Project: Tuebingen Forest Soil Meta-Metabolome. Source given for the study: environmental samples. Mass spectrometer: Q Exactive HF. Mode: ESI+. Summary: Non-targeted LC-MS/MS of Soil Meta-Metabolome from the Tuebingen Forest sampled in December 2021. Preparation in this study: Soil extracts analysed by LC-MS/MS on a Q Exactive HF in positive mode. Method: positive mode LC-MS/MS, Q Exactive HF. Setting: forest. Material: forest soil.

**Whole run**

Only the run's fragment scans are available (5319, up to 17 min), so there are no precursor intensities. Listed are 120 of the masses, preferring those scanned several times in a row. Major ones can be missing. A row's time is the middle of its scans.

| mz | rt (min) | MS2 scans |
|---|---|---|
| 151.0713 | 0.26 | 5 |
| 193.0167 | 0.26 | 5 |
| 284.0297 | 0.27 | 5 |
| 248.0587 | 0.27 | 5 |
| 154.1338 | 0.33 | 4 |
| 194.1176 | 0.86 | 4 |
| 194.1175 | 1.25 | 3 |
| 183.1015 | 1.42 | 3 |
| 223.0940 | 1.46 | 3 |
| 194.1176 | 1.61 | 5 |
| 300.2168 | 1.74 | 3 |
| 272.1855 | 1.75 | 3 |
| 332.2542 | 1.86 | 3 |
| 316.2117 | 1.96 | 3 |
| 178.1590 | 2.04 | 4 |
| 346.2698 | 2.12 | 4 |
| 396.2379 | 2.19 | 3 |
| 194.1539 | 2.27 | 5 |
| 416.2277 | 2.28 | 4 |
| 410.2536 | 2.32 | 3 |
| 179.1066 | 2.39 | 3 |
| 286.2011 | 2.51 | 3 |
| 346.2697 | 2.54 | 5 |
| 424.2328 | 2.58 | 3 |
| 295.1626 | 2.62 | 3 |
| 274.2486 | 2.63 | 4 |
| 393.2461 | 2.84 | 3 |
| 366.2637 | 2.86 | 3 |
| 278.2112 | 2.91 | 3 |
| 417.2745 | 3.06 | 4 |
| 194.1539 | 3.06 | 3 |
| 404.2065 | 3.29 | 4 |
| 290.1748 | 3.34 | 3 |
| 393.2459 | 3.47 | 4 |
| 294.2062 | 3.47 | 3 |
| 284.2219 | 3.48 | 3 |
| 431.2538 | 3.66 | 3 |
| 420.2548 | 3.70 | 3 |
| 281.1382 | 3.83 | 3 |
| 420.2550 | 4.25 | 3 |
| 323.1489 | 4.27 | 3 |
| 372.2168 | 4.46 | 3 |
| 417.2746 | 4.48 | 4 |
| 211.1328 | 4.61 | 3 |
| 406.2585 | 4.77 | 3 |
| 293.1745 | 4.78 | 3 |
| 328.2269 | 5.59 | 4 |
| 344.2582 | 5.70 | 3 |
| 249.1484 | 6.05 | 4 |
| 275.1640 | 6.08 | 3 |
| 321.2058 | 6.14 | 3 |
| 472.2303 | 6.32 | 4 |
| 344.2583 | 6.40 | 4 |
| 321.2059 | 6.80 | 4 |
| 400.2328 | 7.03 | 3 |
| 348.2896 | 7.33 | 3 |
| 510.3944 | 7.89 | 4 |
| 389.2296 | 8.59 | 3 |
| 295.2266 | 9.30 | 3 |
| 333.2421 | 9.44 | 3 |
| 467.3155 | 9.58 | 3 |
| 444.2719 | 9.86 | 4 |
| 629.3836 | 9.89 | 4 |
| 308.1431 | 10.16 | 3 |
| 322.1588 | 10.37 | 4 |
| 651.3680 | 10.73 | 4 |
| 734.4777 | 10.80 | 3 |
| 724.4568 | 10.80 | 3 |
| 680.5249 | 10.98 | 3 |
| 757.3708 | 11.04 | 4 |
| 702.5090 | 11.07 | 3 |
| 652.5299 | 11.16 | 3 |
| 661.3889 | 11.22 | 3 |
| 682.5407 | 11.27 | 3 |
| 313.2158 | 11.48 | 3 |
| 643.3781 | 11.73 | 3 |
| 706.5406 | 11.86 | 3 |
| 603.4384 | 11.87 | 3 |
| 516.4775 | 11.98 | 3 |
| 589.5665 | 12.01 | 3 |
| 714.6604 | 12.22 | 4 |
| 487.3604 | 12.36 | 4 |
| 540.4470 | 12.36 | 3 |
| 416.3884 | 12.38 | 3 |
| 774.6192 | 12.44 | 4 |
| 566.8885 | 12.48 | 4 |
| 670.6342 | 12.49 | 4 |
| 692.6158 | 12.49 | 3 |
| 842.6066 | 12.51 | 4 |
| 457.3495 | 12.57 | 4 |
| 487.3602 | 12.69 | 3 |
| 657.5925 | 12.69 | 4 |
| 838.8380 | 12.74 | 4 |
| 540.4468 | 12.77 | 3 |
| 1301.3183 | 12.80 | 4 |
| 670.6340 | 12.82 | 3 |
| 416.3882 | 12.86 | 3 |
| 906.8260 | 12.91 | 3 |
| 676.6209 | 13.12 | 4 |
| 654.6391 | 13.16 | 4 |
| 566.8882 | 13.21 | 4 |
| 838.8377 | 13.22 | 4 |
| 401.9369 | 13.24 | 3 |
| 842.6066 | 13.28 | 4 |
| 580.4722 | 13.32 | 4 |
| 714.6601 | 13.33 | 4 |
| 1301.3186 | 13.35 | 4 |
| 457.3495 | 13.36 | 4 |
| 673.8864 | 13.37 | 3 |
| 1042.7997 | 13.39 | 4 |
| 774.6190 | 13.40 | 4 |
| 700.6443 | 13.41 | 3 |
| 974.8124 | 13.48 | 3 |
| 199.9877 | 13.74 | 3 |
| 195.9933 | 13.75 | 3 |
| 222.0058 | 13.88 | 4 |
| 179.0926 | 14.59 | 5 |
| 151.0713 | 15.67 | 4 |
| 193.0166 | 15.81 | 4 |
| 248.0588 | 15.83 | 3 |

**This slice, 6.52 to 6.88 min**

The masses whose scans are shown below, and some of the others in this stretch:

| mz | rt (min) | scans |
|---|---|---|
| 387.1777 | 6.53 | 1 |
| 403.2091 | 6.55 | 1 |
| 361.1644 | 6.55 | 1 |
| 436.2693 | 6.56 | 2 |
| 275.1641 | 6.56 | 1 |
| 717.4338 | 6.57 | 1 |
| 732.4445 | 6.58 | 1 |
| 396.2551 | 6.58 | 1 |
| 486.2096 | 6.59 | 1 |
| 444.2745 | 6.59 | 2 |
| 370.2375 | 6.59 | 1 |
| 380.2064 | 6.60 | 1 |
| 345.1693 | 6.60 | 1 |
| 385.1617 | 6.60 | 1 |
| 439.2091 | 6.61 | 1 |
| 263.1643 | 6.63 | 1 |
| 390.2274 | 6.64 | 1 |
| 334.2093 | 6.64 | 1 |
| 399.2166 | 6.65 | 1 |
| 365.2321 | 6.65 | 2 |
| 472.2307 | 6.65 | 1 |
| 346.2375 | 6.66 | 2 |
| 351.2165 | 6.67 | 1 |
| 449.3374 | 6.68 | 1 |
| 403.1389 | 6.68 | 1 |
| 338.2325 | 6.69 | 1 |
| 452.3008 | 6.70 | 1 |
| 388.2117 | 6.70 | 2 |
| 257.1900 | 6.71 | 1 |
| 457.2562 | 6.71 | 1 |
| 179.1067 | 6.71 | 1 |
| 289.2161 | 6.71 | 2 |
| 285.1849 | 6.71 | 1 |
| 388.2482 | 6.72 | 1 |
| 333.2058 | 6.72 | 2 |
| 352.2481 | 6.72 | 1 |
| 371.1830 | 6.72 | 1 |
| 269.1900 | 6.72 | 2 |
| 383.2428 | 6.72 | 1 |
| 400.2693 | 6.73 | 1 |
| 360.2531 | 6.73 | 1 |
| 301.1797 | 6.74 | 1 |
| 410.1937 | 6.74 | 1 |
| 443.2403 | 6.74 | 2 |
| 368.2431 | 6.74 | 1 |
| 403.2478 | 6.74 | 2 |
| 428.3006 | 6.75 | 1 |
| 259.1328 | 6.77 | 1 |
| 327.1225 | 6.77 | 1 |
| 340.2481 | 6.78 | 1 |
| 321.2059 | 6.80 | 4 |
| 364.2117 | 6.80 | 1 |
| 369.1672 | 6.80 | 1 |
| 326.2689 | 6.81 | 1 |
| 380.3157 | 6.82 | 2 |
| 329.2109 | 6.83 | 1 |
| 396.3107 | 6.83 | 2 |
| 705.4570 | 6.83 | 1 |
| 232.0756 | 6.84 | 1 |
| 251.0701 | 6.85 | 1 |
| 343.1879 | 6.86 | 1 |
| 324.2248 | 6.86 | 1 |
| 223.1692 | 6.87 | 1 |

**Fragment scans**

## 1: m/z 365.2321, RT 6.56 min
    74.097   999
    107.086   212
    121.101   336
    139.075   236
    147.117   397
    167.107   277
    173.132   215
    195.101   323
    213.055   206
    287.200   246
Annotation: C21H33O5+; most likely C21H32O5 as [M+H]+. No structure assigned.
Fragment ions: 195.101 = C11H15O3+; 167.107 = C10H15O2+; 139.075 = C8H11O2+; 107.086 = C8H11+

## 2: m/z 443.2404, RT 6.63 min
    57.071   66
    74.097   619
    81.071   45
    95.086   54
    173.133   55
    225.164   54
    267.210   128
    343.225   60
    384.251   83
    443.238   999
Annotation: Precursor loses C6H8O6 to 267.210.

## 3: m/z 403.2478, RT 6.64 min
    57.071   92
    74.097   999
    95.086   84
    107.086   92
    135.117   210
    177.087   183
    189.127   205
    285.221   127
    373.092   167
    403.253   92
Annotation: Composition C24H35O5+; not identified further. Much of the strong signal is not assigned to this ion.

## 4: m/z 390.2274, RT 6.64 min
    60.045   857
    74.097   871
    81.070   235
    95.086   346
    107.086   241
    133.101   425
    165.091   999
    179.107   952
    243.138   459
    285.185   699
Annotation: Composition C22H32NO5+; not identified further.
Fragment ions: 285.185 = C19H25O2+; 243.138 = C16H19O2+; 179.107 = C11H15O2+; 165.091 = C10H13O2+; 107.086 = C8H11+; 95.086 = C7H11+; 81.070 = C6H9+

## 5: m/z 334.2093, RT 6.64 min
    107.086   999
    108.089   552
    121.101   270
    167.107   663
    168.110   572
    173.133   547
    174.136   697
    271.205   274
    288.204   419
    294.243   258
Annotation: C20H29O4+; most likely C20H28O4 as [M+H]+. No structure assigned. What was isolated is the M+1 isotope of that ion.

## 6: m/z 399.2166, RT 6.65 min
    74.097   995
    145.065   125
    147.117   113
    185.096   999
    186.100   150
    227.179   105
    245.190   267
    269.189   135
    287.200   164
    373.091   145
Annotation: Unknown.

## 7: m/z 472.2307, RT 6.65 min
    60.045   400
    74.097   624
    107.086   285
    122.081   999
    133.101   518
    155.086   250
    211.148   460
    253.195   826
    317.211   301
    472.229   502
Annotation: Low-mass fragments fit 155.086 C12H11+, 122.081 C4H12NO3+, 107.086 C8H11+.

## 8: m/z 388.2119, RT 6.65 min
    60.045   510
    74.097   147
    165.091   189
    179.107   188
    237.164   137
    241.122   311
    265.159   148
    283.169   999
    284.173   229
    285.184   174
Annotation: C22H30NO5+; most likely C22H29NO5 as [M+H]+. No structure assigned.
Fragment ions: 285.184 = C19H25O2+; 283.169 = C19H23O2+; 265.159 = C19H21O+; 241.122 = C16H17O2+; 237.164 = C18H21+; 179.107 = C11H15O2+; 165.091 = C10H13O2+; 74.097 = C4H12N+; 60.045 = C2H6NO+

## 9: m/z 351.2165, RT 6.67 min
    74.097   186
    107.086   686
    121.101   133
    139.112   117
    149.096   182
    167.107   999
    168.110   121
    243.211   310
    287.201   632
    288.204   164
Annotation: Composition C20H31O5+; not identified further.
Fragment ions: 287.201 = C19H27O2+; 243.211 = C18H27+; 167.107 = C10H15O2+; 139.112 = C9H15O+; 107.086 = C8H11+

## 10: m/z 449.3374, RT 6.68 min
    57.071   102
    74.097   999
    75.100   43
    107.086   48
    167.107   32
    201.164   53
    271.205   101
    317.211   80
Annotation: Tentative composition C26H45N2O4+. Another ion of the same compound would help confirm this.
Fragment ions: 317.211 = C20H29O3+; 271.205 = C19H27O+; 201.164 = C15H21+; 107.086 = C8H11+; 74.097 = C4H12N+; 57.071 = C4H9+

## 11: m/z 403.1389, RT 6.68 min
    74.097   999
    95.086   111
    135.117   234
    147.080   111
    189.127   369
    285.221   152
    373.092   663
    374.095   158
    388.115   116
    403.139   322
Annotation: Low-mass fragments fit 95.086 C7H11+.

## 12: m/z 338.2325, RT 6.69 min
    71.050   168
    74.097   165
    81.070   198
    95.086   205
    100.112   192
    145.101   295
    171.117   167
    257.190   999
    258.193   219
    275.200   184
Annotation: C19H32NO4+; most likely C19H28O4 as [M+NH4]+. No structure assigned.
Fragment ions: 275.200 = C18H27O2+; 257.190 = C18H25O+; 171.117 = C13H15+; 95.086 = C7H11+; 81.070 = C6H9+; 71.050 = C4H7O+

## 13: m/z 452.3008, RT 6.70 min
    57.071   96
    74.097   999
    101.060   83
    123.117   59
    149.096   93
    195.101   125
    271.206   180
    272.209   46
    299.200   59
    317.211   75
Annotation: Composition C25H42NO6+; not identified further.
Fragment ions: 317.211 = C20H29O3+; 271.206 = C19H27O+; 195.101 = C11H15O3+; 101.060 = C5H9O2+; 57.071 = C4H9+

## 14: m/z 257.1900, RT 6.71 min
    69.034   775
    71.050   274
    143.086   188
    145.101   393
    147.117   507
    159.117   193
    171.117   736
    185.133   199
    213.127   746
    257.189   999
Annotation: Composition C18H25O+; not identified further.
Fragment ions: 257.189 = C18H25O+ precursor; 213.127 = C15H17O+; 185.133 = C14H17+; 171.117 = C13H15+; 143.086 = C11H11+; 71.050 = C4H7O+; 69.034 = C4H5O+

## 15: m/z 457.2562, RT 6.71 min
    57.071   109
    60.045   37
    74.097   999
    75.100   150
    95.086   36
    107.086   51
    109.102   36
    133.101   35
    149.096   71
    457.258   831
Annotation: Composition C25H38NaO6+; not identified further. Another ion of the same compound would help confirm this. Much of the strong signal is not assigned to this ion.

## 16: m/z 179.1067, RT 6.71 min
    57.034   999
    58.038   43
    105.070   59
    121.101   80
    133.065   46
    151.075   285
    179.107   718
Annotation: Composition C11H15O2+; not identified further.
Fragment ions: 179.107 = C11H15O2+ precursor; 151.075 = C9H11O2+; 133.065 = C9H9O+; 105.070 = C8H9+; 57.034 = C3H5O+

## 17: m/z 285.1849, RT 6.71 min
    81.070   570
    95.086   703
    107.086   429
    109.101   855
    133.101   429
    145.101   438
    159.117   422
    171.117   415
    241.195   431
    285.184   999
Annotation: Composition C19H25O2+; not identified further.
Fragment ions: 285.184 = C19H25O2+ precursor; 241.195 = C18H25+; 171.117 = C13H15+; 109.101 = C8H13+; 107.086 = C8H11+; 95.086 = C7H11+; 81.070 = C6H9+

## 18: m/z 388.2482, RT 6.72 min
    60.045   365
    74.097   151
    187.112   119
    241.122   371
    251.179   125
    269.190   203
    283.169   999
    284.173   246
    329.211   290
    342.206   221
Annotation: C23H34NO4+; most likely C23H33NO4 as [M+H]+. No structure assigned.
Fragment ions: 342.206 = C21H28NO3+; 329.211 = C21H29O3+; 283.169 = C19H23O2+; 269.190 = C19H25O+; 251.179 = C19H23+; 241.122 = C16H17O2+; 187.112 = C13H15O+; 74.097 = C4H12N+; 60.045 = C2H6NO+

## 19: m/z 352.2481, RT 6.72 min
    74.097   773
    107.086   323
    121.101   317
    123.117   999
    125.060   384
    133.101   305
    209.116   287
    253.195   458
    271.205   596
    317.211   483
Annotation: Composition C20H34NO4+; not identified further.
Fragment ions: 317.211 = C20H29O3+; 271.205 = C19H27O+; 253.195 = C19H25+; 125.060 = C7H9O2+; 107.086 = C8H11+

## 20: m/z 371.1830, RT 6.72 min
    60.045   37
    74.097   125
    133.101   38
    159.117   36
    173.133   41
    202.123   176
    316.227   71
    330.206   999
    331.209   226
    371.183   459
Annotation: Composition C20H28NaO5+; not identified further. This scan alone may not settle the call. Much of the strong signal is not assigned to this ion.

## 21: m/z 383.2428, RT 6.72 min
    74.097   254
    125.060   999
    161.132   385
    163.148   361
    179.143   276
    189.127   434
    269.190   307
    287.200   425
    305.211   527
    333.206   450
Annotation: C21H35O6+; most likely C21H34O6 as [M+H]+. No structure assigned.
Fragment ions: 333.206 = C20H29O4+; 305.211 = C19H29O3+; 287.200 = C19H27O2+; 269.190 = C19H25O+; 189.127 = C13H17O+; 179.143 = C12H19O+; 163.148 = C12H19+; 161.132 = C12H17+; 125.060 = C7H9O2+

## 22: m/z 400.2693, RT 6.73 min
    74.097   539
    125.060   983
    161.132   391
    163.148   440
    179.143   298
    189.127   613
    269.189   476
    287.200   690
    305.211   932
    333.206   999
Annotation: Elutes with scan 21, and the two masses fit one molecule, C21H34O6, as [M+H]+ there and [M+NH4]+ here. The ion is then C21H38NO6+.
Fragment ions: 333.206 = C20H29O4+; 305.211 = C19H29O3+; 287.200 = C19H27O2+; 189.127 = C13H17O+; 179.143 = C12H19O+; 163.148 = C12H19+; 161.132 = C12H17+; 125.060 = C7H9O2+

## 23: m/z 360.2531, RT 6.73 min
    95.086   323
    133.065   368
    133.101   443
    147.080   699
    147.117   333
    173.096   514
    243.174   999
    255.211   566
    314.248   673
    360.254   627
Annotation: C22H34NO3+; most likely C22H33NO3 as [M+H]+. No structure assigned.
Structure candidates for C22H33NO3 [M+H]+, most likely first: CC(C=CC1=C(C)CCCC1(C)C)=CC=CC(=O)NC(C(=O)O)C(C)C (in silico), p=0.07; CC(=O)NCC1(C)CCCC2(C)C3=CC(=O)C(C(C)C)=CC3(O)CCC12, p=0.05; none of these, p=0.88
Fragment ions: 360.254 = C22H34NO3+ precursor; 314.248 = C21H32NO+; 255.211 = C19H27+; 243.174 = C17H23O+; 173.096 = C12H13O+; 147.080 = C10H11O+; 133.065 = C9H9O+; 95.086 = C7H11+

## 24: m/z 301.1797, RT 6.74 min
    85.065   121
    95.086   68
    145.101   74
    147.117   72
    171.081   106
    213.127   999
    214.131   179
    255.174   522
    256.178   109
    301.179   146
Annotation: Composition C19H25O3+; not identified further.
Fragment ions: 301.179 = C19H25O3+ precursor; 255.174 = C18H23O+; 213.127 = C15H17O+; 171.081 = C12H11O+; 95.086 = C7H11+; 85.065 = C5H9O+

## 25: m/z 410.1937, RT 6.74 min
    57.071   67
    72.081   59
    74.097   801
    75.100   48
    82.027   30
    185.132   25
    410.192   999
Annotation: Tentative composition C22H29NNaO5+.
Fragment ions: 410.192 = C22H29NNaO5+ precursor; 74.097 = C4H12N+; 72.081 = C4H10N+; 57.071 = C4H9+

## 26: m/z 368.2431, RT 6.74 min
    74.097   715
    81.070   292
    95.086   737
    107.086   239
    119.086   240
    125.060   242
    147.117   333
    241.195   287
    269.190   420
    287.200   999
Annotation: Composition C20H34NO5+; not identified further.
Fragment ions: 287.200 = C19H27O2+; 269.190 = C19H25O+; 241.195 = C18H25+; 125.060 = C7H9O2+; 119.086 = C9H11+; 107.086 = C8H11+; 95.086 = C7H11+; 81.070 = C6H9+

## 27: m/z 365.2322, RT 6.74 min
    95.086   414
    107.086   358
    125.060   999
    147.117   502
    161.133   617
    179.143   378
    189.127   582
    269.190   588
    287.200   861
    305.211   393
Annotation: Comes out with scan 21, and the two masses fit one molecule, C21H34O6, as [M+H]+ there and [M+H-H2O]+ here. That would make the ion C21H33O5+.
Fragment ions: 305.211 = C19H29O3+; 287.200 = C19H27O2+; 269.190 = C19H25O+; 189.127 = C13H17O+; 179.143 = C12H19O+; 161.133 = C12H17+; 125.060 = C7H9O2+; 107.086 = C8H11+; 95.086 = C7H11+

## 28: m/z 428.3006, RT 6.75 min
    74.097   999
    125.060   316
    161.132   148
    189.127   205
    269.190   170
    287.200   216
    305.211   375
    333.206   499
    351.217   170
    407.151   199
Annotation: Composition C23H42NO6+; not identified further.
Fragment ions: 351.217 = C20H31O5+; 333.206 = C20H29O4+; 189.127 = C13H17O+; 161.132 = C12H17+; 125.060 = C7H9O2+

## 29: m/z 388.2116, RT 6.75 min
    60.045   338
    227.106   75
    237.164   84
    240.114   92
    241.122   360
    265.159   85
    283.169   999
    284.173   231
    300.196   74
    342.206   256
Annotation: C22H30NO5+; most likely C22H29NO5 as [M+H]+. No structure assigned.
Fragment ions: 342.206 = C21H28NO3+; 300.196 = C19H26NO2+; 283.169 = C19H23O2+; 265.159 = C19H21O+; 241.122 = C16H17O2+; 237.164 = C18H21+; 227.106 = C15H15O2+; 60.045 = C2H6NO+

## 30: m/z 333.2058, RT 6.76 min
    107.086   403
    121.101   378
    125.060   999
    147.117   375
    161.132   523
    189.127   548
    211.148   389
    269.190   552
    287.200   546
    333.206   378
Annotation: Composition C20H29O4+; not identified further.
Fragment ions: 333.206 = C20H29O4+ precursor; 287.200 = C19H27O2+; 269.190 = C19H25O+; 211.148 = C16H19+; 189.127 = C13H17O+; 161.132 = C12H17+; 125.060 = C7H9O2+; 107.086 = C8H11+

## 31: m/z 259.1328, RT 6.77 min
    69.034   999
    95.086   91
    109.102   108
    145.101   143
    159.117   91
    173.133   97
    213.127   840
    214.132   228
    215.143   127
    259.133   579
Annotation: C16H19O3+; most likely C16H18O3 as [M+H]+. No structure assigned.
Fragment ions: 259.133 = C16H19O3+ precursor; 215.143 = C15H19O+; 213.127 = C15H17O+; 109.102 = C8H13+; 95.086 = C7H11+; 69.034 = C4H5O+

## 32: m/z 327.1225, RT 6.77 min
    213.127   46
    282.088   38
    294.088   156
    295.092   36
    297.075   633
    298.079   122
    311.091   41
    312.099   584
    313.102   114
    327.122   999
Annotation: C19H19O5+; most likely C19H18O5 as [M+H]+. No structure assigned.
Fragment ions: 327.122 = C19H19O5+ precursor; 312.099 = C18H16O5+•; 311.091 = C18H15O5+; 297.075 = C17H13O5+; 294.088 = C18H14O4+•; 213.127 = C15H17O+

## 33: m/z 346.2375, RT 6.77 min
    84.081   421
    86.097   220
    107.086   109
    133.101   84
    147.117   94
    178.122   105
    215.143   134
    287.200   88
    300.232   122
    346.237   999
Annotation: Composition C21H32NO3+; not identified further.
Fragment ions: 346.237 = C21H32NO3+ precursor; 300.232 = C20H30NO+; 287.200 = C19H27O2+; 215.143 = C15H19O+; 178.122 = C11H16NO+; 107.086 = C8H11+; 86.097 = C5H12N+; 84.081 = C5H10N+

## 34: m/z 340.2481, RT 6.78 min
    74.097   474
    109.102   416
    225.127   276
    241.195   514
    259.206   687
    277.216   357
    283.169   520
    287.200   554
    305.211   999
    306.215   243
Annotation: Composition C19H34NO4+; not identified further.
Fragment ions: 305.211 = C19H29O3+; 287.200 = C19H27O2+; 277.216 = C18H29O2+; 259.206 = C18H27O+; 241.195 = C18H25+; 109.102 = C8H13+

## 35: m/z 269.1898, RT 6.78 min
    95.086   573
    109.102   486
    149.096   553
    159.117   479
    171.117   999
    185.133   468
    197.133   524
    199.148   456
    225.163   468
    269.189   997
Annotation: Composition C19H25O+; not identified further.
Fragment ions: 269.189 = C19H25O+ precursor; 225.163 = C17H21+; 199.148 = C15H19+; 197.133 = C15H17+; 185.133 = C14H17+; 171.117 = C13H15+; 109.102 = C8H13+; 95.086 = C7H11+

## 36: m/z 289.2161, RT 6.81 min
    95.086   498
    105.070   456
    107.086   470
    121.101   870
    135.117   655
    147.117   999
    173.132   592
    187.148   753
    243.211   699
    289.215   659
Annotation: Composition C19H29O2+; not identified further.
Fragment ions: 289.215 = C19H29O2+ precursor; 243.211 = C18H27+; 187.148 = C14H19+; 107.086 = C8H11+; 105.070 = C8H9+; 95.086 = C7H11+

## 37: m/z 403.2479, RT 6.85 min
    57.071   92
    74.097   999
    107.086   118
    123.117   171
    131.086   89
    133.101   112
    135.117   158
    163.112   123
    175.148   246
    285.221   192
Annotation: Composition C24H35O5+; not identified further. Likely class: Prenol lipids.
Fragment ions: 285.221 = C20H29O+; 175.148 = C13H19+; 163.112 = C11H15O+; 107.086 = C8H11+; 57.071 = C4H9+

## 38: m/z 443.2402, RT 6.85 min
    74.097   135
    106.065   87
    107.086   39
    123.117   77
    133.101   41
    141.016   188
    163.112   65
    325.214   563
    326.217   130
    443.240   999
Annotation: C24H36NaO6+; most likely C24H36O6 as [M+Na]+. No structure assigned.
Fragment ions: 443.240 = C24H36NaO6+ precursor; 325.214 = C20H30NaO2+; 163.112 = C11H15O+; 141.016 = C4H6NaO4+; 107.086 = C8H11+

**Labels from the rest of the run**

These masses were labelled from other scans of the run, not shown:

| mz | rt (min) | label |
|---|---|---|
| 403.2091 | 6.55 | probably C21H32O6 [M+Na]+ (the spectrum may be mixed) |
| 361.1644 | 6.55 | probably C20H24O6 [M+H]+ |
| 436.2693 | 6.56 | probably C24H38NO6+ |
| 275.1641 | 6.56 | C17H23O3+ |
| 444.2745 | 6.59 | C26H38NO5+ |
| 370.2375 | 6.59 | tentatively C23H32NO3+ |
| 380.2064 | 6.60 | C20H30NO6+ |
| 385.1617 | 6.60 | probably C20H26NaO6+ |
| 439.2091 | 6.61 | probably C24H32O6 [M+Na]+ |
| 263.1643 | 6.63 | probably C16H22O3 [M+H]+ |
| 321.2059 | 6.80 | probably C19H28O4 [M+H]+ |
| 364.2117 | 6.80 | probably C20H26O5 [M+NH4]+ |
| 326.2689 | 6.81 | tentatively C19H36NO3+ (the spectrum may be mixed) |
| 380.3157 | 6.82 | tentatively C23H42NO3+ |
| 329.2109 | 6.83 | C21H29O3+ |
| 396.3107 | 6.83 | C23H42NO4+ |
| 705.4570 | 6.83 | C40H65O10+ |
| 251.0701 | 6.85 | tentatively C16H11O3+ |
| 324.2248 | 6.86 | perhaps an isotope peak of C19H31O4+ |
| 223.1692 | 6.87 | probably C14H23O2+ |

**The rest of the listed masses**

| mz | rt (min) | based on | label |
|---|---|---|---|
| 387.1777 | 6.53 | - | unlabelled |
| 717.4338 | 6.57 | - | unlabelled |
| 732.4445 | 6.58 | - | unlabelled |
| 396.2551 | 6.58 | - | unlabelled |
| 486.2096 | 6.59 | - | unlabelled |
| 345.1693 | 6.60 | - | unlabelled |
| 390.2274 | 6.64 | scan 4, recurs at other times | C22H32NO5+ (perhaps background, or a peak's tail) |
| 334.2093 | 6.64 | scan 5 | perhaps an isotope peak of C20H29O4+ |
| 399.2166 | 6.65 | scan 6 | unlabelled |
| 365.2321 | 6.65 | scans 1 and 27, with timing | probably [M+H-H2O]+ of the molecule that gives 383.2428 (C21H34O6) |
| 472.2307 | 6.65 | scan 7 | unlabelled |
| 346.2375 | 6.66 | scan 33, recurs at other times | C21H32NO3+ (perhaps background, or a peak's tail) |
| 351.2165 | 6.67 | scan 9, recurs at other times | C20H31O5+ (perhaps background, or a peak's tail) |
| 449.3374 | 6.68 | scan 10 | tentatively C26H45N2O4+ |
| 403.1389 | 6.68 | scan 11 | unlabelled |
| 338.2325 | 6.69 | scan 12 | probably C19H28O4 [M+NH4]+ |
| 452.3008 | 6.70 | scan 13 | C25H42NO6+ |
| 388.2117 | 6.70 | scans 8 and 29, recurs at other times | probably C22H29NO5 [M+H]+ (perhaps background, or a peak's tail) |
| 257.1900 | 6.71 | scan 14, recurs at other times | C18H25O+ (perhaps background, or a peak's tail) |
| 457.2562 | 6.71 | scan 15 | probably C25H38NaO6+ (the spectrum may be mixed) |
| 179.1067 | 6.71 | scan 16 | C11H15O2+ |
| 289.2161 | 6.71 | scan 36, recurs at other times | C19H29O2+ (perhaps background, or a peak's tail) |
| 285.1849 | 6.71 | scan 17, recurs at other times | C19H25O2+ (perhaps background, or a peak's tail) |
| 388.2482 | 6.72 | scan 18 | probably C23H33NO4 [M+H]+ |
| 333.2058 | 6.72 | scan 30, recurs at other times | C20H29O4+ (perhaps background, or a peak's tail) |
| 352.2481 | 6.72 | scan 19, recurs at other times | C20H34NO4+ (perhaps background, or a peak's tail) |
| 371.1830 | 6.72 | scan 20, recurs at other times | probably C20H28NaO5+ (the spectrum may be mixed) (perhaps background, or a peak's tail) |
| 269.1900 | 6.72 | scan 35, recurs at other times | C19H25O+ (perhaps background, or a peak's tail) |
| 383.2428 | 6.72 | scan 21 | probably C21H34O6 [M+H]+ |
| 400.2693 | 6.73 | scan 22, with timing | probably [M+NH4]+ of the molecule that gives 383.2428 (C21H34O6) |
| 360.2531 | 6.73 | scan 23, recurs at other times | probably C22H33NO3 [M+H]+ (perhaps background, or a peak's tail) |
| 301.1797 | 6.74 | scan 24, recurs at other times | C19H25O3+ (perhaps background, or a peak's tail) |
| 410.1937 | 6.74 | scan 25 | tentatively C22H29NNaO5+ |
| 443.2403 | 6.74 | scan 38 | probably C24H36O6 [M+Na]+ |
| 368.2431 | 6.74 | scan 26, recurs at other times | C20H34NO5+ (perhaps background, or a peak's tail) |
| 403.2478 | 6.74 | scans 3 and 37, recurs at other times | probably C24H35O5+ (the spectrum may be mixed) (perhaps background, or a peak's tail) |
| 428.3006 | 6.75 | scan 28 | C23H42NO6+ |
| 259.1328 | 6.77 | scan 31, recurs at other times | probably C16H18O3 [M+H]+ (perhaps background, or a peak's tail) |
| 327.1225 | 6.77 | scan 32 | probably C19H18O5 [M+H]+ |
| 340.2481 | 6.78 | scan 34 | C19H34NO4+ |
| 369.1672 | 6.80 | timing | probably [M+Na]+ of the molecule that gives 364.2117 (C20H26O5) |
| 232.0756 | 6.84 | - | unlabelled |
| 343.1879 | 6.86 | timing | probably [M+Na]+ of the molecule that gives 321.2059 (C19H28O4) |

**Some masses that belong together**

- At 6.72 min, 3 masses probably come from one molecule, C21H34O6: 383.2428 [M+H]+, 400.2693 [M+NH4]+ and 365.2321 [M+H-H2O]+.
- At 6.80 min, 2 masses probably come from one molecule, C19H28O4: 321.2059 [M+H]+ and 343.1879 [M+Na]+.
- At 6.80 min, 2 masses probably come from one molecule, C20H26O5: 364.2117 [M+NH4]+ and 369.1672 [M+Na]+.